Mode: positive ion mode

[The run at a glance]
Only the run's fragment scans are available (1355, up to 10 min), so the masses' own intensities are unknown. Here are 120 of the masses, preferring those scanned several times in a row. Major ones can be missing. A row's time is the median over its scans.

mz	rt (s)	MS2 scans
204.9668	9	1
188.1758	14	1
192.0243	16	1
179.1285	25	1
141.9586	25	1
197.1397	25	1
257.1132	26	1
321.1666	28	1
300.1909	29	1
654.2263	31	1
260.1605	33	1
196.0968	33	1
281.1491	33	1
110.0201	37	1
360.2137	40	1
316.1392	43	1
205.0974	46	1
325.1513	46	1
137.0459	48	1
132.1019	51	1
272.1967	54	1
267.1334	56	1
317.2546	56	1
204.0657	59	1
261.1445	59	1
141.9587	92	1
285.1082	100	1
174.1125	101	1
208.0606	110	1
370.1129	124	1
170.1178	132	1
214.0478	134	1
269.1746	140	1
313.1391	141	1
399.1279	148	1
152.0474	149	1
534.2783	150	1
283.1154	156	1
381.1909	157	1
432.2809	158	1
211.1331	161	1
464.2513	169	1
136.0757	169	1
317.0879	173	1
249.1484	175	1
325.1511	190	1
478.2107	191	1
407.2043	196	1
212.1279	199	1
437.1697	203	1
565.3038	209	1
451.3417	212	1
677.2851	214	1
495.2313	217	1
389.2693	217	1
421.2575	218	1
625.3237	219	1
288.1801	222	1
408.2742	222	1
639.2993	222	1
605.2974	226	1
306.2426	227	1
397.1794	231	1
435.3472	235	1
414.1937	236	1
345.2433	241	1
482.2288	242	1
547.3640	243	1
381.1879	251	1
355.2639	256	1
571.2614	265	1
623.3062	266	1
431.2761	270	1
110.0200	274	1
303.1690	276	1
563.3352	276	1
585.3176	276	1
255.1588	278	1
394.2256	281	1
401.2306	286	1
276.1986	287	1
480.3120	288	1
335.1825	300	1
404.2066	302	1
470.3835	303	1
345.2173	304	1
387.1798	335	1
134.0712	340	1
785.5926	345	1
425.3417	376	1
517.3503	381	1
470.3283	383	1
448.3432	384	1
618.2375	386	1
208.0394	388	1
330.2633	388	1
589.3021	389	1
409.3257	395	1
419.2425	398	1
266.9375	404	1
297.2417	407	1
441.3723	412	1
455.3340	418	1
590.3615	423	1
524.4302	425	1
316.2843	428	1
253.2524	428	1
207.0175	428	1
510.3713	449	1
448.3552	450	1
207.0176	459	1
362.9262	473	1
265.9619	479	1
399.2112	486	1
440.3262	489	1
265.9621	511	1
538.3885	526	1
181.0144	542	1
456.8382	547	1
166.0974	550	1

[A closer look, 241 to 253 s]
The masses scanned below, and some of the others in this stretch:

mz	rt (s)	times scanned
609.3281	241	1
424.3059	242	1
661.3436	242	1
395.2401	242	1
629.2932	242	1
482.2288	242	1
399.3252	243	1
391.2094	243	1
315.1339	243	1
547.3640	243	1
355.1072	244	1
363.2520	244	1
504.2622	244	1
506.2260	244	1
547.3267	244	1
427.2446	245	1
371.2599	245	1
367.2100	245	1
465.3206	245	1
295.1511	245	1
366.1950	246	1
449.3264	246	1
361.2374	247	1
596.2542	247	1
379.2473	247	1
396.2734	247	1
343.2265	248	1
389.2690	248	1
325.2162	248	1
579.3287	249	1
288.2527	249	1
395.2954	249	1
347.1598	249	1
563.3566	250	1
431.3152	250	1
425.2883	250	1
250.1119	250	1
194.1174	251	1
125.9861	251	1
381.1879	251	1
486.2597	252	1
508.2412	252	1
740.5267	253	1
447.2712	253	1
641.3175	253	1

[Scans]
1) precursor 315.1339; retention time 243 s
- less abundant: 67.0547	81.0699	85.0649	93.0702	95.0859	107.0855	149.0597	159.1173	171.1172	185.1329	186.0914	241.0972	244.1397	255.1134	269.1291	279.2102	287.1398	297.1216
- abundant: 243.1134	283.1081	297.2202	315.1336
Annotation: Ion C17H19N2O4+, likely [M+H]+ of C17H18N2O4; structure open. A better scan would help confirm this. (p = 0.76).
Peaks: 67.0547 C5H7+; 81.0699 C6H9+; 85.0649 C5H9O+; 93.0702 C7H9+; 95.0859 C7H11+; 107.0855 C8H11+; 149.0597 C9H9O2+ loss of C8H10N2O2; 159.1173 C12H15+ loss of C5H4N2O4; 171.1172 C13H15+ loss of C4H4N2O4; 185.1329 C14H17+ loss of C3H2N2O4; 186.0914 C12H12NO+ loss of C5H7NO3; 241.0972 C14H13N2O2+ loss of C3H6O2; 243.1134 C14H15N2O2+ loss of C3H4O2; 255.1134 C15H15N2O2+ loss of C2H4O2; 269.1291 C16H17N2O2+ loss of CH2O2; 283.1081 C16H15N2O3+ loss of CH4O; 287.1398 C16H19N2O3+ loss of CO; 315.1336 C17H19N2O4+ (precursor)

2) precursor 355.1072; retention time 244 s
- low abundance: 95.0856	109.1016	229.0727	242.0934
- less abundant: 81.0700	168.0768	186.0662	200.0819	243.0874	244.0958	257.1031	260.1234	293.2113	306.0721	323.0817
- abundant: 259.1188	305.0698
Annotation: Ion C14H19N4O5S+, likely [M+H]+ of C14H18N4O5S; structure open. (p = 0.83).
Peaks: 81.0700 C6H9+; 95.0856 C7H11+; 109.1016 C8H13+; 168.0768 C7H10N3O2+ loss of C7H9NO3S; 186.0662 C10H8N3O+ loss of C4H11NO4S; 200.0819 C11H10N3O+ loss of C3H9NO4S; 229.0727 C11H9N4O2+; 242.0934 C13H12N3O2+; 243.0874 C12H11N4O2+; 244.0958 C12H12N4O2+•; 257.1031 C13H13N4O2+; 259.1188 C13H15N4O2+ loss of CH4O3S; 305.0698 C13H13N4O3S+; 323.0817 C13H15N4O4S+ loss of CH4O

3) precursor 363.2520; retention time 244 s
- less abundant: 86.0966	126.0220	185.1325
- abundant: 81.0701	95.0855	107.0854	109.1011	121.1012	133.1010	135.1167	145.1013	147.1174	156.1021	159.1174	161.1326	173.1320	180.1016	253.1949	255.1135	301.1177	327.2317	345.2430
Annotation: Precursor loses H2O to 345.2430, 2 H2O to 327.2317. By mass alone: 173.1320 C13H17+, 161.1326 C12H17+, 159.1174 C12H15+, 156.1021 C8H14NO2+, 147.1174 C11H15+, 145.1013 C11H13+, 135.1167 C10H15+, 133.1010 C10H13+, 121.1012 C9H13+, 109.1011 C8H13+, 107.0854 C8H11+, 95.0855 C7H11+, 86.0966 C5H12N+, 81.0701 C6H9+. No formula scored well. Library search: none.

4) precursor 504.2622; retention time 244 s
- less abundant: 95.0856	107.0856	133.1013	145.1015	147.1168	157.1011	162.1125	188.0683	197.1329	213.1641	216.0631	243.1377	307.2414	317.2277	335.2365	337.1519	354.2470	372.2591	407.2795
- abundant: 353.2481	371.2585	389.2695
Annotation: Ion C24H42NO8S+, likely [M+NH4]+ of C24H38O8S; structure open.

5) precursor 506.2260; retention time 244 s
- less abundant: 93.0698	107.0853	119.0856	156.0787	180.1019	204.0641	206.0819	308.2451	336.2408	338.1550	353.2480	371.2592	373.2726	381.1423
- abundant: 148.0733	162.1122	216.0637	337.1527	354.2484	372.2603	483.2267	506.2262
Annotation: Best ion formula, uncertain: C26H33N3NaO6+. A better scan would help confirm this. (p = 0.72).
Peaks: 93.0698 C7H9+; 107.0853 C8H11+; 119.0856 C9H11+; 148.0733 C7H11NNaO+; 156.0787 C9H11NNa+; 162.1122 C7H16NO3+; 180.1019 C10H14NO2+; 204.0641 C9H11NNaO3+; 206.0819 C11H12NO3+; 216.0637 C10H11NNaO3+; 337.1527 C18H22N2NaO3+ loss of C8H11NO3; 353.2480 C24H33O2+ loss of C2N3NaO4; 381.1423 C19H22N2NaO5+ loss of C7H11NO; 506.2262 C26H33N3NaO6+ (precursor)

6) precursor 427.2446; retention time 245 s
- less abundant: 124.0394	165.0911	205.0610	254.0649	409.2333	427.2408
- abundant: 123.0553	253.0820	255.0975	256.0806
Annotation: Best ion formula, uncertain: C24H36NaO5+. This ion alone may not settle the call.

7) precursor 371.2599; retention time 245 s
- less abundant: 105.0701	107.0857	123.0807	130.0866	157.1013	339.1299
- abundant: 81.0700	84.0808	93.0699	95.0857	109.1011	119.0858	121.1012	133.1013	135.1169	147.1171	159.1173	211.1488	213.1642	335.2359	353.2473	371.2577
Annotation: By mass alone: 159.1173 C12H15+, 157.1013 C12H13+, 147.1171 C11H15+, 135.1169 C10H15+, 133.1013 C10H13+, 130.0866 C6H12NO2+, 123.0807 C8H11O+, 121.1012 C9H13+, 119.0858 C9H11+, 109.1011 C8H13+, 107.0857 C8H11+, 105.0701 C8H9+, 95.0857 C7H11+, 93.0699 C7H9+, 84.0808 C5H10N+, 81.0700 C6H9+. No formula scored well. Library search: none.

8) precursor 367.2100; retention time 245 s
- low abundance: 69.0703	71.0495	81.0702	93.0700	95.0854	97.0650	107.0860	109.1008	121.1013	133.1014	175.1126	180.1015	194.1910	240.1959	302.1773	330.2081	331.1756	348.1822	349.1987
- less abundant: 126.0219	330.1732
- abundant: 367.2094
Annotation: Best ion formula, uncertain: C20H31O6+. A better scan would help confirm this.

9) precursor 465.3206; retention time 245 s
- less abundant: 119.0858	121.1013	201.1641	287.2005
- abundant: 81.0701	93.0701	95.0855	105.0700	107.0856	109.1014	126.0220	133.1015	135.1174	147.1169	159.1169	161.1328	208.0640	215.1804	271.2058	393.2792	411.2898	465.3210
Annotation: The ion is C27H45O6+. (p = 1.00). Likely class: Steroids and steroid derivatives.
Peaks: 81.0701 C6H9+; 93.0701 C7H9+; 95.0855 C7H11+; 105.0700 C8H9+; 107.0856 C8H11+; 109.1014 C8H13+; 119.0858 C9H11+; 121.1013 C9H13+; 133.1015 C10H13+; 135.1174 C10H15+; 147.1169 C11H15+; 159.1169 C12H15+; 161.1328 C12H17+; 201.1641 C15H21+; 215.1804 C16H23+; 271.2058 C19H27O+ loss of C8H18O5; 287.2005 C19H27O2+ loss of C8H18O4; 393.2792 C27H37O2+; 411.2898 C27H39O3+ loss of 3 H2O; 465.3210 C27H45O6+ (precursor)

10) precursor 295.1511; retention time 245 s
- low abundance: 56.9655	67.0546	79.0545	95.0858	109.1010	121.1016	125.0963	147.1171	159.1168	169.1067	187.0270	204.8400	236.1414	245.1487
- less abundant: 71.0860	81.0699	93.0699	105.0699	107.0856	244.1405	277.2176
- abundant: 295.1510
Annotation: Best ion formula, uncertain: C14H24NaO5+. This ion alone may not settle the call. (p = 0.69).
Peaks: 67.0546 C5H7+; 71.0860 C5H11+; 79.0545 C6H7+; 81.0699 C6H9+; 93.0699 C7H9+; 95.0858 C7H11+; 105.0699 C8H9+; 107.0856 C8H11+ loss of C6H13NaO5; 109.1010 C8H13+ loss of C6H11NaO5; 121.1016 C9H13+ loss of C5H11NaO5; 125.0963 C8H13O+ loss of C6H11NaO4; 147.1171 C11H15+; 159.1168 C12H15+; 236.1414 C14H20O3+•; 295.1510 C14H24NaO5+ (precursor)

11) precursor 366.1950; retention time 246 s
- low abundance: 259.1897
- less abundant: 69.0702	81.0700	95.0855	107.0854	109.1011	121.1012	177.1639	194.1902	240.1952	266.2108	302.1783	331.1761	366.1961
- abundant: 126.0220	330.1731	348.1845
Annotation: Ion C16H32NO6S+, likely [M+H]+ of C16H31NO6S; structure open. (p = 1.00). Likely class: Fatty Acyls.
Possible structures for C16H31NO6S [M+H]+ (probability): O=C(O)CCCCCCCCCCCCC(=O)NCCS(=O)(=O)O (in silico) 0.18; not listed 0.82
Peaks: 69.0702 C5H9+; 81.0700 C6H9+; 95.0855 C7H11+; 107.0854 C8H11+; 109.1011 C8H13+; 121.1012 C9H13+; 126.0220 C2H8NO3S+; 177.1639 C13H21+; 194.1902 C13H24N+ loss of C3H8O6S; 240.1952 C14H26NO2+ loss of C2H6O4S; 259.1897 C14H27O4+ loss of C2H5NO2S; 266.2108 C16H28NO2+; 302.1783 C15H28NO3S+ loss of CH2O2 + H2O; 330.1731 C16H28NO4S+ loss of 2 H2O; 348.1845 C16H30NO5S+ loss of H2O; 366.1961 C16H32NO6S+ (precursor)

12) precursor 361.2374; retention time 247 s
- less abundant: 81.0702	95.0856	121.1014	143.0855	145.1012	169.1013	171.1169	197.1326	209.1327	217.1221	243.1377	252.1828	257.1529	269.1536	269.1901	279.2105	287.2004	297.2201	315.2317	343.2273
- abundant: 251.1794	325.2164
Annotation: The ion is C22H33O4+. (p = 1.00).
Peaks: 81.0702 C6H9+; 95.0856 C7H11+; 121.1014 C9H13+; 143.0855 C11H11+; 145.1012 C11H13+; 169.1013 C13H13+ loss of C9H20O4; 171.1169 C13H15+ loss of C9H18O4; 197.1326 C15H17+ loss of C7H16O4; 217.1221 C14H17O2+ loss of C8H16O2; 243.1377 C16H19O2+ loss of C6H14O2; 251.1794 C19H23+; 257.1529 C17H21O2+ loss of C5H12O2; 269.1901 C19H25O+ loss of C3H8O3; 279.2105 C21H27+; 287.2004 C19H27O2+ loss of C3H6O2; 297.2201 C21H29O+ loss of CH2O2 + H2O; 315.2317 C21H31O2+ loss of CH2O2; 325.2164 C22H29O2+ loss of 2 H2O; 343.2273 C22H31O3+ loss of H2O

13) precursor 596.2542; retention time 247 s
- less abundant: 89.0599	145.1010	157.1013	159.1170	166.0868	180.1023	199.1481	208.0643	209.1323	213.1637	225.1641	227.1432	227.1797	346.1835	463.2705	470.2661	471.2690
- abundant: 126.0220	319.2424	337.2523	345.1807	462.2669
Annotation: [M+H]+ of C26H45NO10S2; a weak lead is 3-Sulfocholyltaurine, CC(CCC(=O)NCCS(=O)(=O)O)C1CCC2C3C(O)CC4CC(OS(=O)(=O)O)CCC4(C)C3CC(O)C12C or something close to it. (p = 0.51). Likely class: Steroids and steroid derivatives.
Possible structures for C26H45NO10S2 [M+H]+ (probability): 3-Sulfocholyltaurine, CC(CCC(=O)NCCS(=O)(=O)O)C1CCC2C3C(O)CC4CC(OS(=O)(=O)O)CCC4(C)C3CC(O)C12C 0.14; CC(CCC(=O)NCCS(=O)(=O)O)C1CCC2C3C(OS(=O)(=O)O)CC4CC(O)CCC4(C)C3CC(O)C12C 0.06; CC(CCC(=O)NCCS(=O)(=O)O)C1CCC2C3C(OS(=O)(=O)O)C(O)C4CC(O)CCC4(C)C3CCC12C 0.03; not listed 0.77
Peaks: 89.0599 C4H9O2+; 126.0220 C2H8NO3S+; 145.1010 C11H13+; 157.1013 C12H13+; 159.1170 C12H15+; 166.0868 C9H12NO2+; 180.1023 C10H14NO2+; 199.1481 C15H19+; 208.0643 C7H14NO4S+; 209.1323 C16H17+; 213.1637 C16H21+; 225.1641 C17H21+; 227.1432 C16H19O+; 227.1797 C17H23+; 319.2424 C24H31+; 337.2523 C24H33O+

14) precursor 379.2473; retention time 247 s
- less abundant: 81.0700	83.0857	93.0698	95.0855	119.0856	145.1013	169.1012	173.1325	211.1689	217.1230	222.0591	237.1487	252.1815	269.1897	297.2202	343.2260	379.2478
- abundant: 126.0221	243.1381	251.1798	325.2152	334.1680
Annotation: The ion is C22H35O5+. (p = 0.99). Likely class: Steroids and steroid derivatives.
Peaks: 81.0700 C6H9+; 83.0857 C6H11+; 93.0698 C7H9+; 95.0855 C7H11+; 119.0856 C9H11+; 145.1013 C11H13+; 169.1012 C13H13+; 173.1325 C13H17+; 211.1689 C13H23O2+ loss of C9H12O3; 217.1230 C14H17O2+ loss of C8H18O3; 237.1487 C14H21O3+ loss of C8H14O2; 251.1798 C19H23+; 269.1897 C19H25O+; 297.2202 C21H29O+; 325.2152 C22H29O2+ loss of 3 H2O; 343.2260 C22H31O3+ loss of 2 H2O; 379.2478 C22H35O5+ (precursor)

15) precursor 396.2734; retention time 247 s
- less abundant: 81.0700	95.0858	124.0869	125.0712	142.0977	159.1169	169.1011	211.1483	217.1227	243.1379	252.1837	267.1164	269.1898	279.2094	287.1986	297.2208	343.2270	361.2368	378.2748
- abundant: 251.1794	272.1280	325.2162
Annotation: Ion C22H38NO5+, likely [M+NH4]+ of C22H34O5; structure open. (p = 0.77). Likely class: Steroids and steroid derivatives.
Peaks: 81.0700 C6H9+; 95.0858 C7H11+; 159.1169 C12H15+; 169.1011 C13H13+; 211.1483 C16H19+; 217.1227 C14H17O2+; 251.1794 C19H23+; 269.1898 C19H25O+; 279.2094 C21H27+; 297.2208 C21H29O+; 325.2162 C22H29O2+; 343.2270 C22H31O3+ loss of 2 H2O + NH3; 361.2368 C22H33O4+ loss of H2O + NH3

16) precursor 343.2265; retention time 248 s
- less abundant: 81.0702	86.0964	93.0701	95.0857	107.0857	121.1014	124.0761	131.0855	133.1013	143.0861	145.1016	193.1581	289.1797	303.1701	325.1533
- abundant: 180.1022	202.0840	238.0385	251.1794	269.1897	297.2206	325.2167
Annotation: Elutes with scan 15, and the two masses fit one molecule, C22H34O5, as [M+NH4]+ there and [M+H-2H2O]+ here. From this scan alone: Precursor loses H2O to 325.2167, CH2O2 to 297.2206. By mass alone: 145.1016 C11H13+, 143.0861 C11H11+, 133.1013 C10H13+, 131.0855 C10H11+, 124.0761 C7H10NO+, 121.1014 C9H13+, 107.0857 C8H11+, 95.0857 C7H11+, 93.0701 C7H9+, 86.0964 C5H12N+, 81.0702 C6H9+. No formula scored well. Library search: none.

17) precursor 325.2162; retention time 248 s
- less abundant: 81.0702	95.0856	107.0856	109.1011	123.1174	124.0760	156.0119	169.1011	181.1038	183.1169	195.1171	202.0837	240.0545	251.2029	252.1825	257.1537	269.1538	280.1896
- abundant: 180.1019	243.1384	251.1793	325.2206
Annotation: The ion is C22H29O2+. (p = 0.92).
Peaks: 81.0702 C6H9+; 95.0856 C7H11+; 107.0856 C8H11+; 109.1011 C8H13+; 123.1174 C9H15+; 169.1011 C13H13+ loss of C9H16O2; 183.1169 C14H15+ loss of C8H14O2; 195.1171 C15H15+ loss of C7H14O2; 243.1384 C16H19O2+ loss of C6H10; 251.1793 C19H23+ loss of C3H6O2; 257.1537 C17H21O2+ loss of C5H8; 269.1538 C18H21O2+ loss of C4H8

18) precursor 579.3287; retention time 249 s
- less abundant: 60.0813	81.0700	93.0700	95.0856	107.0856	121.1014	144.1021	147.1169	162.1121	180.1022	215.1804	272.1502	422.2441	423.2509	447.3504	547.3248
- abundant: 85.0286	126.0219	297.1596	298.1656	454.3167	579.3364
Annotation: By mass alone: 147.1169 C11H15+, 121.1014 C9H13+, 107.0856 C8H11+, 95.0856 C7H11+, 93.0700 C7H9+, 85.0286 C4H5O2+, 81.0700 C6H9+, 60.0813 C3H10N+. Candidate ion formulas, none certain: C30H47N2O9+, score 0.12. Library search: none.

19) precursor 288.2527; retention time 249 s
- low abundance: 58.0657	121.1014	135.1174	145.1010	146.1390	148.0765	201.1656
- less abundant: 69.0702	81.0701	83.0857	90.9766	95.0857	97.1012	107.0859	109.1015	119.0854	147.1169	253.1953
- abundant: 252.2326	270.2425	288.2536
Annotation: A weak lead: SPB 16:1;O3, C16H33NO3, [M+H]+. (p = 0.51).
Peaks: 58.0657 C3H8N+; 69.0702 C5H9+; 81.0701 C6H9+; 83.0857 C6H11+; 95.0857 C7H11+; 97.1012 C7H13+ loss of C9H21NO3; 107.0859 C8H11+; 109.1015 C8H13+; 119.0854 C9H11+; 121.1014 C9H13+; 135.1174 C10H15+; 145.1010 C11H13+; 147.1169 C11H15+; 252.2326 C16H30NO+ loss of 2 H2O; 270.2425 C16H32NO2+ loss of H2O; 288.2536 C16H34NO3+ (precursor)

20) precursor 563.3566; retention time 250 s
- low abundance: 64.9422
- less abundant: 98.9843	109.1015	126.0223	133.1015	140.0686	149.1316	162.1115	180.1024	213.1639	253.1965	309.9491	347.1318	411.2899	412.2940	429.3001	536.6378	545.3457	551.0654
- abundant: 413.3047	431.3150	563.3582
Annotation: Best ion formula, uncertain: C32H51O8+. (p = 0.68).
Peaks: 109.1015 C8H13+; 133.1015 C10H13+; 149.1316 C11H17+; 213.1639 C16H21+; 253.1965 C19H25+; 411.2899 C27H39O3+ loss of C5H12O5; 413.3047 C27H41O3+ loss of C5H10O5; 429.3001 C27H41O4+ loss of C5H10O4; 431.3150 C27H43O4+ loss of C5H8O4; 545.3457 C32H49O7+ loss of H2O; 563.3582 C32H51O8+ (precursor)

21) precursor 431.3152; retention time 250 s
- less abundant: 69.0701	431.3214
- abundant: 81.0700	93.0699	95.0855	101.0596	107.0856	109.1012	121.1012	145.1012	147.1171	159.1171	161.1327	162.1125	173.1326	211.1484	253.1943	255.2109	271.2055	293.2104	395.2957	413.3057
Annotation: The ion is C27H43O4+. (p = 0.99). Likely class: Steroids and steroid derivatives.
Peaks: 69.0701 C5H9+; 81.0700 C6H9+; 93.0699 C7H9+; 95.0855 C7H11+; 101.0596 C5H9O2+; 107.0856 C8H11+; 109.1012 C8H13+; 121.1012 C9H13+; 145.1012 C11H13+; 147.1171 C11H15+; 159.1171 C12H15+; 161.1327 C12H17+; 173.1326 C13H17+; 211.1484 C16H19+; 253.1943 C19H25+ loss of C8H18O4; 255.2109 C19H27+ loss of C8H16O4; 271.2055 C19H27O+ loss of C8H16O3; 293.2104 C18H29O3+ loss of C9H14O; 395.2957 C27H39O2+ loss of 2 H2O; 413.3057 C27H41O3+ loss of H2O

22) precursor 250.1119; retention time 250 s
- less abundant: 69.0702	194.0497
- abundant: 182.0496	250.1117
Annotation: [M+H]+ of C11H15N5S; best candidate, uncertain: N-(3-methylbut-2-enyl)-2-methylsulfanyl-7H-purin-6-amine, CSc1nc(NCC=C(C)C)c2[nH]cnc2n1. (p = 0.62).
Possible structures for C11H15N5S [M+H]+ (probability): N-(3-methylbut-2-enyl)-2-methylsulfanyl-7H-purin-6-amine, CSc1nc(NCC=C(C)C)c2[nH]cnc2n1 0.62; not listed 0.38
Peaks: 69.0702 C5H9+ loss of C6H7N5S; 182.0496 C6H8N5S+ loss of C5H8; 194.0497 C7H8N5S+ loss of C4H8; 250.1117 C11H16N5S+ (precursor)

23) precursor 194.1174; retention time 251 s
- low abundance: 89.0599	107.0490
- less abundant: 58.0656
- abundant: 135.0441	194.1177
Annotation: [M]+ of C11H16NO2; best candidate, uncertain: (4-carboxyphenyl)methyl-trimethylazanium, C[N+](C)(C)Cc1ccc(C(=O)O)cc1. (p = 0.58).
Possible structures for C11H16NO2 [M]+ (probability): (4-carboxyphenyl)methyl-trimethylazanium, C[N+](C)(C)Cc1ccc(C(=O)O)cc1 0.58; (3-carboxyphenyl)methyl-trimethylazanium, C[N+](C)(C)Cc1cccc(C(=O)O)c1 0.06; not listed 0.36
Peaks: 58.0656 C3H8N+ loss of C8H8O2; 107.0490 C7H7O+ loss of C4H9NO; 135.0441 C8H7O2+ loss of C3H9N; 194.1177 C11H16NO2+ (precursor)

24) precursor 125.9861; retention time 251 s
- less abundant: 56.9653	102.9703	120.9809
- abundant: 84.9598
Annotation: Reads as calcium adduct ion (CaC3H4NO2+). (p = 0.65)

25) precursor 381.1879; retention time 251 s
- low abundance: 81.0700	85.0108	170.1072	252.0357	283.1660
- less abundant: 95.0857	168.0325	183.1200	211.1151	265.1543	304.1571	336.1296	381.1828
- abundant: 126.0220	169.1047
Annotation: Precursor loses C2H7N to 336.1296. By mass alone: 95.0857 C7H11+. Candidate ion formulas, none certain: C16H33N2O4S2+, score 0.26. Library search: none.

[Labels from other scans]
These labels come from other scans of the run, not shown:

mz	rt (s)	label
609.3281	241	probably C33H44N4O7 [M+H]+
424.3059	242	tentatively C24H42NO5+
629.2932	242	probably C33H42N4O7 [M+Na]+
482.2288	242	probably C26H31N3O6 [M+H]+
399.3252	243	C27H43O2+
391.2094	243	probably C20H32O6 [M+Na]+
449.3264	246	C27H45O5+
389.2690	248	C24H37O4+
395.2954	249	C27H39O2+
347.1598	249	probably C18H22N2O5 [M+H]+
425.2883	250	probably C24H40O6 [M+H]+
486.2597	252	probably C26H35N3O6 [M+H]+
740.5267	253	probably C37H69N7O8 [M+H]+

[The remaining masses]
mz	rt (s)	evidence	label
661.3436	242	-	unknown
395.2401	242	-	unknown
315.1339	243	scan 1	probably C17H18N2O4 [M+H]+
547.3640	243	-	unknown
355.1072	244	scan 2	probably C14H18N4O5S [M+H]+
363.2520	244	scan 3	unknown
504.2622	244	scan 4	probably C24H38O8S [M+NH4]+
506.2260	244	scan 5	tentatively C26H33N3NaO6+
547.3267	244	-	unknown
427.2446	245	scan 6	tentatively C24H36NaO5+
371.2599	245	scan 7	unknown
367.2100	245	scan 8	tentatively C20H31O6+
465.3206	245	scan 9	C27H45O6+
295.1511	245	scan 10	tentatively C14H24NaO5+
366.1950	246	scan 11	probably C16H31NO6S [M+H]+
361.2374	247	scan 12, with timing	probably [M+H-H2O]+ of the molecule that gives 396.2734 (C22H34O5)
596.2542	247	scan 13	tentatively 3-Sulfocholyltaurine or an isomer, C26H45NO10S2 [M+H]+
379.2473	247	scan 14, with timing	probably [M+H]+ of the molecule that gives 396.2734 (C22H34O5)
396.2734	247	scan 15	probably C22H34O5 [M+NH4]+
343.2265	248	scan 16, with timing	probably [M+H-2H2O]+ of the molecule that gives 396.2734 (C22H34O5)
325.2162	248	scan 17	C22H29O2+
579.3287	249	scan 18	unknown
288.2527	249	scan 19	tentatively SPB 16:1;O3, C16H33NO3 [M+H]+
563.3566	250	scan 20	tentatively C32H51O8+
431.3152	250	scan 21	C27H43O4+
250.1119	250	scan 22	tentatively N-(3-methylbut-2-enyl)-2-methylsulfanyl-7H-purin-6-amine, C11H15N5S [M+H]+
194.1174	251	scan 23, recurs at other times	tentatively (4-carboxyphenyl)methyl-trimethylazanium, C11H16NO2 [M]+, usually a lab contaminant (perhaps background, or a peak's tail)
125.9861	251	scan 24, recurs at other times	probably a calcium adduct ion (perhaps background, or a peak's tail)
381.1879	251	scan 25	unknown
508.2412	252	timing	probably [M+Na]+ of the molecule that gives 486.2597 (C26H35N3O6)
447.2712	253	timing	probably [M+Na]+ of the molecule that gives 425.2883 (C24H40O6)
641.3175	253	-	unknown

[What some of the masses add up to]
- At 247 s, 4 masses probably come from one molecule, C22H34O5: 396.2734 [M+NH4]+, 379.2473 [M+H]+, 361.2374 [M+H-H2O]+ and 343.2265 [M+H-2H2O]+.
- At 250 s, 2 masses probably come from one molecule, C24H40O6: 425.2883 [M+H]+ and 447.2712 [M+Na]+.
- At 252 s, 2 masses probably come from one molecule, C26H35N3O6: 486.2597 [M+H]+ and 508.2412 [M+Na]+.